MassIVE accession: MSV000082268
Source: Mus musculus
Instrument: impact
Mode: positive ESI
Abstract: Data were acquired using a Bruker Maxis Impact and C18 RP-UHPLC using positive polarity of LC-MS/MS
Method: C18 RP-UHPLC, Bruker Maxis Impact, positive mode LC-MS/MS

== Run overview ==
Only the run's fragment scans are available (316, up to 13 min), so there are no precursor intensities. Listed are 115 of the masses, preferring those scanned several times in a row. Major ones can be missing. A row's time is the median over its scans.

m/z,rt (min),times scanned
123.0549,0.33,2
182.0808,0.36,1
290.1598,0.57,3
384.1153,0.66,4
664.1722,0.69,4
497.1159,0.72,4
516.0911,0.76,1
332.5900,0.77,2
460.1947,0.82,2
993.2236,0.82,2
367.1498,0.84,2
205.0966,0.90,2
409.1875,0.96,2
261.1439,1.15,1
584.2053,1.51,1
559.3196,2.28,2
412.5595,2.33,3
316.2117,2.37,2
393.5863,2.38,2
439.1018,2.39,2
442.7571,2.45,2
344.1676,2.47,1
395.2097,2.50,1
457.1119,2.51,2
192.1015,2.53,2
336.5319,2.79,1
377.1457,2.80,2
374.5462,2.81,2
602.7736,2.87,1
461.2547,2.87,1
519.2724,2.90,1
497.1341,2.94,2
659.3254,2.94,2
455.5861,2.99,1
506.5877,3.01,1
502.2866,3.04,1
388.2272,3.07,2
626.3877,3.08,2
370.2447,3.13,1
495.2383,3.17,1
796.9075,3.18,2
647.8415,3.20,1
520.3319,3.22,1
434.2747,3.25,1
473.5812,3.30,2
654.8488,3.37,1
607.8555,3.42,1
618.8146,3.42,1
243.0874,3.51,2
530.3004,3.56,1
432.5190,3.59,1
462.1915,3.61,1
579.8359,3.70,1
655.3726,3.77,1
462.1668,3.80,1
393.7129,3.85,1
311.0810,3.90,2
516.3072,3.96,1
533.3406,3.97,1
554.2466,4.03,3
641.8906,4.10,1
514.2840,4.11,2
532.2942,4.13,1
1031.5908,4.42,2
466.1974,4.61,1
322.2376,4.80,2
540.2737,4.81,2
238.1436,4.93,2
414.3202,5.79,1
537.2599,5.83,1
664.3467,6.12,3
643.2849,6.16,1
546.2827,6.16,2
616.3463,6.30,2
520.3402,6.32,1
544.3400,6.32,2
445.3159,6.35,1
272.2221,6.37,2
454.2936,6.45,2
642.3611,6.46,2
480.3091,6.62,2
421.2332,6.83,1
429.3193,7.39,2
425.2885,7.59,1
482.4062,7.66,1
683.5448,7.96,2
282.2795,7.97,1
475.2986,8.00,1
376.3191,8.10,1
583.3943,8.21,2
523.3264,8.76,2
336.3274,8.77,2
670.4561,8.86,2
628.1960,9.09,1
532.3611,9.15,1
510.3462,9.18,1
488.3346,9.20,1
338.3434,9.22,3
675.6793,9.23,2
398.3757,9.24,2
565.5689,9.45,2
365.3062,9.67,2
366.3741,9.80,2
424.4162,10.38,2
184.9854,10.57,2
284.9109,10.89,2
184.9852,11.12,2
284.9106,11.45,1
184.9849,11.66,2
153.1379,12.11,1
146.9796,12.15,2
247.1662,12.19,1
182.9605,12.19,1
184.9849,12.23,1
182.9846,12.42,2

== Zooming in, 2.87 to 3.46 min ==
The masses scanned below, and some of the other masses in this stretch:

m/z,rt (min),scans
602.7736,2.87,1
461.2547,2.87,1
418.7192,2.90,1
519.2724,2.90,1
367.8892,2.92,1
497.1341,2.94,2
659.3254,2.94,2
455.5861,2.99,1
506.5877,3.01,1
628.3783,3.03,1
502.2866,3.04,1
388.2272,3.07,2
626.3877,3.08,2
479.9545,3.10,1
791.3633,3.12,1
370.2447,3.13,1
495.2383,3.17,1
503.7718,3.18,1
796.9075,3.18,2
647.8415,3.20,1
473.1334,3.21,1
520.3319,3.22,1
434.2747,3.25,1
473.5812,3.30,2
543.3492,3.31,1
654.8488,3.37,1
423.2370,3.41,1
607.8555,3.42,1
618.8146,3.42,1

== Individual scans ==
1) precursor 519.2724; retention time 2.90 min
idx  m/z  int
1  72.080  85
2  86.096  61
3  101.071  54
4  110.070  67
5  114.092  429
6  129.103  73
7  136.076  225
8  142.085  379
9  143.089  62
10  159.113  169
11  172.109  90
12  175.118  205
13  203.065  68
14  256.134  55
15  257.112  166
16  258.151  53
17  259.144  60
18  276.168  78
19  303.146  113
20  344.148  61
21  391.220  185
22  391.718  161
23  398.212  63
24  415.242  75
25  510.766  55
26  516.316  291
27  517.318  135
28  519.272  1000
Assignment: By mass alone: 159.113 C7H15N2O2+, 136.076 C8H10NO+, 129.103 C6H13N2O+, 114.092 C6H12NO+, 110.070 C5H8N3+, 101.071 C4H9N2O+, 86.096 C5H12N+, 72.080 C4H10N+.

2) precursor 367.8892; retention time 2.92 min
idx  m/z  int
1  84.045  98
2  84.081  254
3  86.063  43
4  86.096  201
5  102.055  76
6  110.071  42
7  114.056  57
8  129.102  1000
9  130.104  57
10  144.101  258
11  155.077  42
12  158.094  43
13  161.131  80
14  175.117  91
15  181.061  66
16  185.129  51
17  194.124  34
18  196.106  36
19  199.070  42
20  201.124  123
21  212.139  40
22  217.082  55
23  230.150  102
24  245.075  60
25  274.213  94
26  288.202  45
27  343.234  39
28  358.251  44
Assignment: By mass alone: 129.102 C6H13N2O+, 102.055 C4H8NO2+, 86.096 C5H12N+, 84.081 C5H10N+, 84.045 C4H6NO+.

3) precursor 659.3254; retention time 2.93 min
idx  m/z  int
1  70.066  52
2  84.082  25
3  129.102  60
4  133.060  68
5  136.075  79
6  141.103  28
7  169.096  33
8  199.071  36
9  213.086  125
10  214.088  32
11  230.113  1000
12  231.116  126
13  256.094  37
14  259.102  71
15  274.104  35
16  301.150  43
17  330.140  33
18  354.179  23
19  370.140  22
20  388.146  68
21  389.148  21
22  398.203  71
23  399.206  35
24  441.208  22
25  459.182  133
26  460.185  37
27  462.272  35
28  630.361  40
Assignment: By mass alone: 136.075 C8H10NO+, 129.102 C6H13N2O+.

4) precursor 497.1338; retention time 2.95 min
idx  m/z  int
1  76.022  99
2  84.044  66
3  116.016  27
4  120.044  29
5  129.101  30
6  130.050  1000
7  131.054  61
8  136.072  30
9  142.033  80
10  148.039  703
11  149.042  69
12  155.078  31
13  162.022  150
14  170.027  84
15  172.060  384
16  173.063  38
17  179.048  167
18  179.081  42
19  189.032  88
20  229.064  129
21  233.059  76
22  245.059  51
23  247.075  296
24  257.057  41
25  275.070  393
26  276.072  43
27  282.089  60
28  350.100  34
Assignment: C20H25N4O9S+; most likely C20H24N4O9S as [M+H]+. No structure assigned. (p = 0.81).
Peak formulas, by exact mass:
m/z 76.022 C2H6NS+
m/z 84.044 C4H6NO+
m/z 130.050 C5H8NO3+
m/z 142.033 C6H8NOS+
m/z 148.039 C8H6NO2+
m/z 162.022 C5H8NO3S+
m/z 170.027 C7H8NO2S+
m/z 172.060 C7H10NO4+
m/z 179.081 C9H11N2O2+
m/z 282.089 C12H16N3O3S+
Chance of each structure for C20H24N4O9S [M+H]+:
CC(=O)NC(CCC(=O)NC(CSC(=O)c1ccccc1NC=O)C(=O)NCC(=O)O)C(=O)O (in silico), p=10%
other, p=90%

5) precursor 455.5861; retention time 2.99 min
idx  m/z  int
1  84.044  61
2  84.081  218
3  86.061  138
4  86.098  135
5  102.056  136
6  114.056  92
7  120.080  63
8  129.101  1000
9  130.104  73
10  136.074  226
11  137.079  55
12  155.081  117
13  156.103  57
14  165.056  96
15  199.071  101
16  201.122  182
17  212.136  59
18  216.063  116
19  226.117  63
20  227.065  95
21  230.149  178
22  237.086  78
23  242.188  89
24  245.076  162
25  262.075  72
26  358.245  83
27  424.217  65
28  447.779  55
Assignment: By mass alone: 155.081 C7H11N2O2+, 84.081 C5H10N+, 84.044 C4H6NO+.

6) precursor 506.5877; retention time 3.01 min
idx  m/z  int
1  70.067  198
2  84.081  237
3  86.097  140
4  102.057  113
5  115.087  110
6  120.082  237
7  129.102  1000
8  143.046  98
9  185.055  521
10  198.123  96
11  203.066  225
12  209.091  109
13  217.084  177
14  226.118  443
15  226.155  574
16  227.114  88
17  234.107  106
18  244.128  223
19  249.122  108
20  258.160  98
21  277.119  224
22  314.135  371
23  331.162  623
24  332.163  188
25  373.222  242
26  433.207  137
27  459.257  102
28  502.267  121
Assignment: By mass alone: 129.102 C6H13N2O+, 115.087 C5H11N2O+, 84.081 C5H10N+.

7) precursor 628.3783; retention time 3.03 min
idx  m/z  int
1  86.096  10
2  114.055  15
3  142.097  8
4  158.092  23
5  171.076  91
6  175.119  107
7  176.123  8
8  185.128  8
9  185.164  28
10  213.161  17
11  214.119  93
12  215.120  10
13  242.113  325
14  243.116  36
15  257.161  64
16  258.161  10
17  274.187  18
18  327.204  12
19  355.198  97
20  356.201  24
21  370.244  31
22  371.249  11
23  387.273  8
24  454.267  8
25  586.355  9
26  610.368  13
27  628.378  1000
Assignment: C27H50N9O8+; most likely C27H49N9O8 as [M+H]+. No structure assigned. (p = 0.81). Class: Carboxylic acids and derivatives.
Peak formulas, by exact mass:
m/z 114.055 C5H8NO2+
m/z 158.092 C6H12N3O2+
m/z 171.076 C7H11N2O3+
m/z 175.119 C6H15N4O2+
m/z 185.164 C10H21N2O+
m/z 214.119 C9H16N3O3+
m/z 257.161 C11H21N4O3+
m/z 274.187 C11H24N5O3+
m/z 610.368 C27H48N9O7+ loss of H2O
m/z 628.378 C27H50N9O8+ precursor

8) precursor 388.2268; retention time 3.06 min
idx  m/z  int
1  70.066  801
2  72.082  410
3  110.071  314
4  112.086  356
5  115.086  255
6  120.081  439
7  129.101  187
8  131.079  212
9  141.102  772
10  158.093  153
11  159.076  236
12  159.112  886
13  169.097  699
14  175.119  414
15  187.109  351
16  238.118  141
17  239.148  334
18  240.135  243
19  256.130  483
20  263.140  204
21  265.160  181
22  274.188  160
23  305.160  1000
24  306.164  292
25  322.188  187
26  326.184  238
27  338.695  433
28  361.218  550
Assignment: By mass alone: 159.076 C6H11N2O3+, 141.102 C7H13N2O+, 120.081 C8H10N+, 115.086 C5H11N2O+, 112.086 C5H10N3+.

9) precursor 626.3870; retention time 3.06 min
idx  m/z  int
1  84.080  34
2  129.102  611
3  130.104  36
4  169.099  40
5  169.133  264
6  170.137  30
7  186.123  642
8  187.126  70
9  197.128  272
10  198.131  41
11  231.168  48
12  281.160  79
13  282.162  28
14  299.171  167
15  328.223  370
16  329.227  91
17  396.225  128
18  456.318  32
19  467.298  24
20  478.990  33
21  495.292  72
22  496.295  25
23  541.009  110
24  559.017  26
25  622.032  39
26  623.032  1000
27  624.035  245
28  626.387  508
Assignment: C29H52N7O8+; most likely C29H51N7O8 as [M+H]+. No structure assigned. (p = 0.90).
Peak formulas, by exact mass:
m/z 129.102 C6H13N2O+
m/z 169.133 C9H17N2O+
m/z 186.123 C8H16N3O2+
m/z 197.128 C10H17N2O2+
m/z 626.387 C29H52N7O8+ precursor

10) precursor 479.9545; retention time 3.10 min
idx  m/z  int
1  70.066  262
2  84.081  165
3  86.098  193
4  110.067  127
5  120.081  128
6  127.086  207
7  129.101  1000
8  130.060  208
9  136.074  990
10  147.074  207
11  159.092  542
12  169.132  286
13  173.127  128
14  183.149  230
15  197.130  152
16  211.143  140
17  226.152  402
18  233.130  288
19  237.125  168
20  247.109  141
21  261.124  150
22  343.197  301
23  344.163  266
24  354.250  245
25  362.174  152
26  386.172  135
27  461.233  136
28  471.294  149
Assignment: By mass alone: 159.092 C10H11N2+, 70.066 C4H8N+.

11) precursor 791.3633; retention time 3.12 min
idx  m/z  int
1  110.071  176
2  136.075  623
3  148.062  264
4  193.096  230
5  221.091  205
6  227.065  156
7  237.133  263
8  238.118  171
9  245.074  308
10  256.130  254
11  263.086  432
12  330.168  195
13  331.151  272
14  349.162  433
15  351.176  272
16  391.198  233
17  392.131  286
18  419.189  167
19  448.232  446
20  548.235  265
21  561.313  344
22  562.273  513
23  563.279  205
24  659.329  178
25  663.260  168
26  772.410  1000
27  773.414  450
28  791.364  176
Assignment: By mass alone: 110.071 C5H8N3+.

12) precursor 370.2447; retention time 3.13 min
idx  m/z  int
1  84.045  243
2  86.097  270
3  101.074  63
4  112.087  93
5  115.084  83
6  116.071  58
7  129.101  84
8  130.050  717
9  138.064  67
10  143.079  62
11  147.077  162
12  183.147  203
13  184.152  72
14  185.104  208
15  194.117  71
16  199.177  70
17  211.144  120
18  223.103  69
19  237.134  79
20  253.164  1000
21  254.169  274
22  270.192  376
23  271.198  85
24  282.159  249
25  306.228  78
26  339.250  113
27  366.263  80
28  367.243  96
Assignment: By mass alone: 130.050 C5H8NO3+, 116.071 C5H10NO2+, 112.087 C5H10N3+, 86.097 C5H12N+, 84.045 C4H6NO+.

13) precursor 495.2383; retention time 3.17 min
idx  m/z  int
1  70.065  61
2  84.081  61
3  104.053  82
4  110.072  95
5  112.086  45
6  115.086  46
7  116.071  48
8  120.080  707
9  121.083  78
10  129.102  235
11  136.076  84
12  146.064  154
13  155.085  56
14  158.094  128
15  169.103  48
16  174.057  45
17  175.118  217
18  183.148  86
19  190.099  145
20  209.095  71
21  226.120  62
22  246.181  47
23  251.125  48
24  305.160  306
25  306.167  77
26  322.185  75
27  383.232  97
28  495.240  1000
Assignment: C22H35N6O5S+; most likely C22H34N6O5S as [M+H]+. No structure assigned. (p = 0.78).
Peak formulas, by exact mass:
m/z 70.065 C4H8N+
m/z 84.081 C5H10N+
m/z 104.053 C4H10NS+
m/z 112.086 C5H10N3+
m/z 115.086 C5H11N2O+
m/z 116.071 C5H10NO2+
m/z 120.080 C8H10N+
m/z 129.102 C6H13N2O+
m/z 136.076 C8H10NO+
m/z 155.085 C12H11+
m/z 175.118 C6H15N4O2+
m/z 183.148 C10H19N2O+
m/z 246.181 C11H24N3O3+
m/z 251.125 C10H15N6O2+
m/z 305.160 C15H21N4O3+ loss of C7H14N2O2S
m/z 306.167 C15H22N4O3+•
m/z 322.185 C15H24N5O3+ loss of C7H11NO2S
m/z 383.232 C21H29N5O2+•
m/z 495.240 C22H35N6O5S+ precursor
Chance of each structure for C22H34N6O5S [M+H]+:
CSCCC(NC(C)=O)C(=O)NC(Cc1ccccc1)C(=O)NC(CCCNC(=N)N)C(=O)O (in silico), p=12%
other, p=88%

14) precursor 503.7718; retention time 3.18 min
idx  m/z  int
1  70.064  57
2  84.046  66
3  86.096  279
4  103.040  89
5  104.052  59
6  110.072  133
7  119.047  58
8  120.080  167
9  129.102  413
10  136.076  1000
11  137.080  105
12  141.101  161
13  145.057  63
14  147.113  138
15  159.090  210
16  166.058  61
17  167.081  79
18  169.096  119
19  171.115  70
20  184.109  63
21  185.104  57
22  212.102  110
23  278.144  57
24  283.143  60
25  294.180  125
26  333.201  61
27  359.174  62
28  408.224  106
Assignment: By mass alone: 167.081 C8H11N2O2+, 136.076 C8H10NO+, 129.102 C6H13N2O+, 120.080 C8H10N+, 86.096 C5H12N+.

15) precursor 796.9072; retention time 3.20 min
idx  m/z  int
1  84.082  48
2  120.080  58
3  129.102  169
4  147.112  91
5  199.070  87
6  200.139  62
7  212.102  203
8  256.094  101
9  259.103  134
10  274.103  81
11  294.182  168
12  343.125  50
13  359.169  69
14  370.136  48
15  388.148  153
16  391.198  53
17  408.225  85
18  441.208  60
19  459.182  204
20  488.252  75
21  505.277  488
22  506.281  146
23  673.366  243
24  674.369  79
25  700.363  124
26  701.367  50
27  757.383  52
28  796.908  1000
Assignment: By mass alone: 147.112 C6H15N2O2+, 120.080 C8H10N+.

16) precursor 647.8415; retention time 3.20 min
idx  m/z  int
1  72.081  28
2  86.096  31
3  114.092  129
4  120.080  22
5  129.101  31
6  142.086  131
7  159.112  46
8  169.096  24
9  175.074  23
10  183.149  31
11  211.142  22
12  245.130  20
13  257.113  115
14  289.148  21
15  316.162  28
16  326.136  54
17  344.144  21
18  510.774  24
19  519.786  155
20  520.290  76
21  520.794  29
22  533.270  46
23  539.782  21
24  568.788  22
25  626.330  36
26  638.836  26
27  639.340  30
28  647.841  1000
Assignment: By mass alone: 142.086 C7H12NO2+, 120.080 C8H10N+, 114.092 C6H12NO+, 86.096 C5H12N+, 72.081 C4H10N+.

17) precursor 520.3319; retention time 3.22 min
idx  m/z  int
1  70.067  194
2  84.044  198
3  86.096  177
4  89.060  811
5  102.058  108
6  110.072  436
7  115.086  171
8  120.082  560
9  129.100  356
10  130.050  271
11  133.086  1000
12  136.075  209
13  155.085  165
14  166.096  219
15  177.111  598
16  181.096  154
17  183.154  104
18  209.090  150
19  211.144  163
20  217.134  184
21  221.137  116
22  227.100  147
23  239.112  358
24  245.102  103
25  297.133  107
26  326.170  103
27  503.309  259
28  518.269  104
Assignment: Ion formula probably C22H50NO12+. (p = 0.80).
Peak formulas, by exact mass:
m/z 89.060 C4H9O2+
m/z 133.086 C6H13O3+
m/z 155.085 C12H11+
m/z 177.111 C8H17O4+
m/z 221.137 C10H21O5+
m/z 239.112 C9H19O7+
m/z 245.102 C11H17O6+

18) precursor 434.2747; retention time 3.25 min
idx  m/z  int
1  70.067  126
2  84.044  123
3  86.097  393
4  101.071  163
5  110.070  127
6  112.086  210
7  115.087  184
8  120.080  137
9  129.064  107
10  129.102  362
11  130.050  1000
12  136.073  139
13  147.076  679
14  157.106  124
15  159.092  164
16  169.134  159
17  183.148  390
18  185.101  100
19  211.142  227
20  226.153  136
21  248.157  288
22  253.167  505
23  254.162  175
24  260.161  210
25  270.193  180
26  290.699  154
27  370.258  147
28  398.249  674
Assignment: Precursor loses CH2O2 + H2O to 370.258. By mass alone: 169.134 C9H17N2O+, 159.092 C10H11N2+, 147.076 C5H11N2O3+, 130.050 C5H8NO3+, 129.102 C6H13N2O+, 120.080 C8H10N+, 115.087 C5H11N2O+, 112.086 C5H10N3+, 101.071 C4H9N2O+, 84.044 C4H6NO+.

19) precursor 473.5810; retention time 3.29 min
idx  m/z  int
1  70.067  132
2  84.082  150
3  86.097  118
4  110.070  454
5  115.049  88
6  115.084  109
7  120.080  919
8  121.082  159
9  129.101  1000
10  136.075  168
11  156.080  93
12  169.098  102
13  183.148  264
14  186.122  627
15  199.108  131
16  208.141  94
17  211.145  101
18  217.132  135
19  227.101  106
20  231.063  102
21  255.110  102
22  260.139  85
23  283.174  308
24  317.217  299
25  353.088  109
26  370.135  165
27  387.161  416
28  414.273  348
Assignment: By mass alone: 156.080 C11H10N+, 120.080 C8H10N+, 115.049 C4H7N2O2+, 86.097 C5H12N+.

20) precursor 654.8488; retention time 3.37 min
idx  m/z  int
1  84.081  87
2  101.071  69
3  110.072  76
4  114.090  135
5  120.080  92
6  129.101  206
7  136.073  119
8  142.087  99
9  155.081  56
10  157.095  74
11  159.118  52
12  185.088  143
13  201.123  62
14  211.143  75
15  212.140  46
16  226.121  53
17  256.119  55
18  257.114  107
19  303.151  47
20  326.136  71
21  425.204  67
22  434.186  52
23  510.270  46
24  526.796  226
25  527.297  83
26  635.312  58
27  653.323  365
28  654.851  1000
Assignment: By mass alone: 155.081 C7H11N2O2+, 120.080 C8H10N+, 101.071 C4H9N2O+, 84.081 C5H10N+.

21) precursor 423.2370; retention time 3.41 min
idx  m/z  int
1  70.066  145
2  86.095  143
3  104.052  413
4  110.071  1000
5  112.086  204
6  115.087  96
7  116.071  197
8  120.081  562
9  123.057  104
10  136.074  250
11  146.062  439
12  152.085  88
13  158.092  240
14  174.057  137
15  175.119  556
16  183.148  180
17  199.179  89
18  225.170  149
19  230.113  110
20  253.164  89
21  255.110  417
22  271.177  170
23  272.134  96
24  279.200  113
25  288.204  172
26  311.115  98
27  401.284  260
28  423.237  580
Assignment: By mass alone: 120.081 C8H10N+, 116.071 C5H10NO2+, 115.087 C5H11N2O+, 112.086 C5H10N3+, 86.095 C5H12N+.

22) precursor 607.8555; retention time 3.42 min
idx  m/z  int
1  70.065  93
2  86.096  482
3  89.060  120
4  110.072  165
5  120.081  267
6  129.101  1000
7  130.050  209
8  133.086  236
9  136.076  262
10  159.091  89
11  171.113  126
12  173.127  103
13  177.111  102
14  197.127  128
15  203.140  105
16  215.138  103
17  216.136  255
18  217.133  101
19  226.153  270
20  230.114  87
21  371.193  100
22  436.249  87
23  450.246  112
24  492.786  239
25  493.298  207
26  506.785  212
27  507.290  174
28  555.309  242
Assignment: By mass alone: 171.113 C8H15N2O2+, 159.091 C10H11N2+, 133.086 C6H13O3+, 130.050 C5H8NO3+, 120.081 C8H10N+, 86.096 C5H12N+, 70.065 C4H8N+.

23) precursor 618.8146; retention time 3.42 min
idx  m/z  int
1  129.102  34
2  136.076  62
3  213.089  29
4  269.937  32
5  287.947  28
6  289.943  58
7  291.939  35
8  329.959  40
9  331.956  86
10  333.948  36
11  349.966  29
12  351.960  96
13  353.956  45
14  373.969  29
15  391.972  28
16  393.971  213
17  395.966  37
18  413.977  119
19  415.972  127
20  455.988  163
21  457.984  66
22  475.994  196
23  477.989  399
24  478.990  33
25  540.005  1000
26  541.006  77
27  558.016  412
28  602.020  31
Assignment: Likely inorganic or metal-containing ion. (p = 0.80)

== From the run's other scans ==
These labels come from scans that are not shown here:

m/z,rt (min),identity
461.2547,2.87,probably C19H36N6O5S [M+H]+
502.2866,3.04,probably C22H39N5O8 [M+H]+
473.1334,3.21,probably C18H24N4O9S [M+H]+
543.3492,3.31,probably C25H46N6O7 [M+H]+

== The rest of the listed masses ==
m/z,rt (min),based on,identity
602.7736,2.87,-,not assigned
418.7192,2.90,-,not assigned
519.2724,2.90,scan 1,not assigned
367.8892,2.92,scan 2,not assigned
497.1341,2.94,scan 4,probably C20H24N4O9S [M+H]+
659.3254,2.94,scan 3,not assigned
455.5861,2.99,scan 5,not assigned
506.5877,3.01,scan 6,not assigned
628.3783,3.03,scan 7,probably C27H49N9O8 [M+H]+
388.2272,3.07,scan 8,not assigned
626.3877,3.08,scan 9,probably C29H51N7O8 [M+H]+
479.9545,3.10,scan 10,not assigned
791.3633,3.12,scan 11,not assigned
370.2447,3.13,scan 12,not assigned
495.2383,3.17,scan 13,probably C22H34N6O5S [M+H]+
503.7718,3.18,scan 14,not assigned
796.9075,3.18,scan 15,not assigned
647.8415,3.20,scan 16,not assigned
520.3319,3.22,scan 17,tentatively C22H50NO12+
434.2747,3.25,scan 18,not assigned
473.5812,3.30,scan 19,not assigned
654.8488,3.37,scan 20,not assigned
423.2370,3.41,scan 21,not assigned
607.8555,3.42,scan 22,not assigned
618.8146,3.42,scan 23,probably an inorganic or metal-containing ion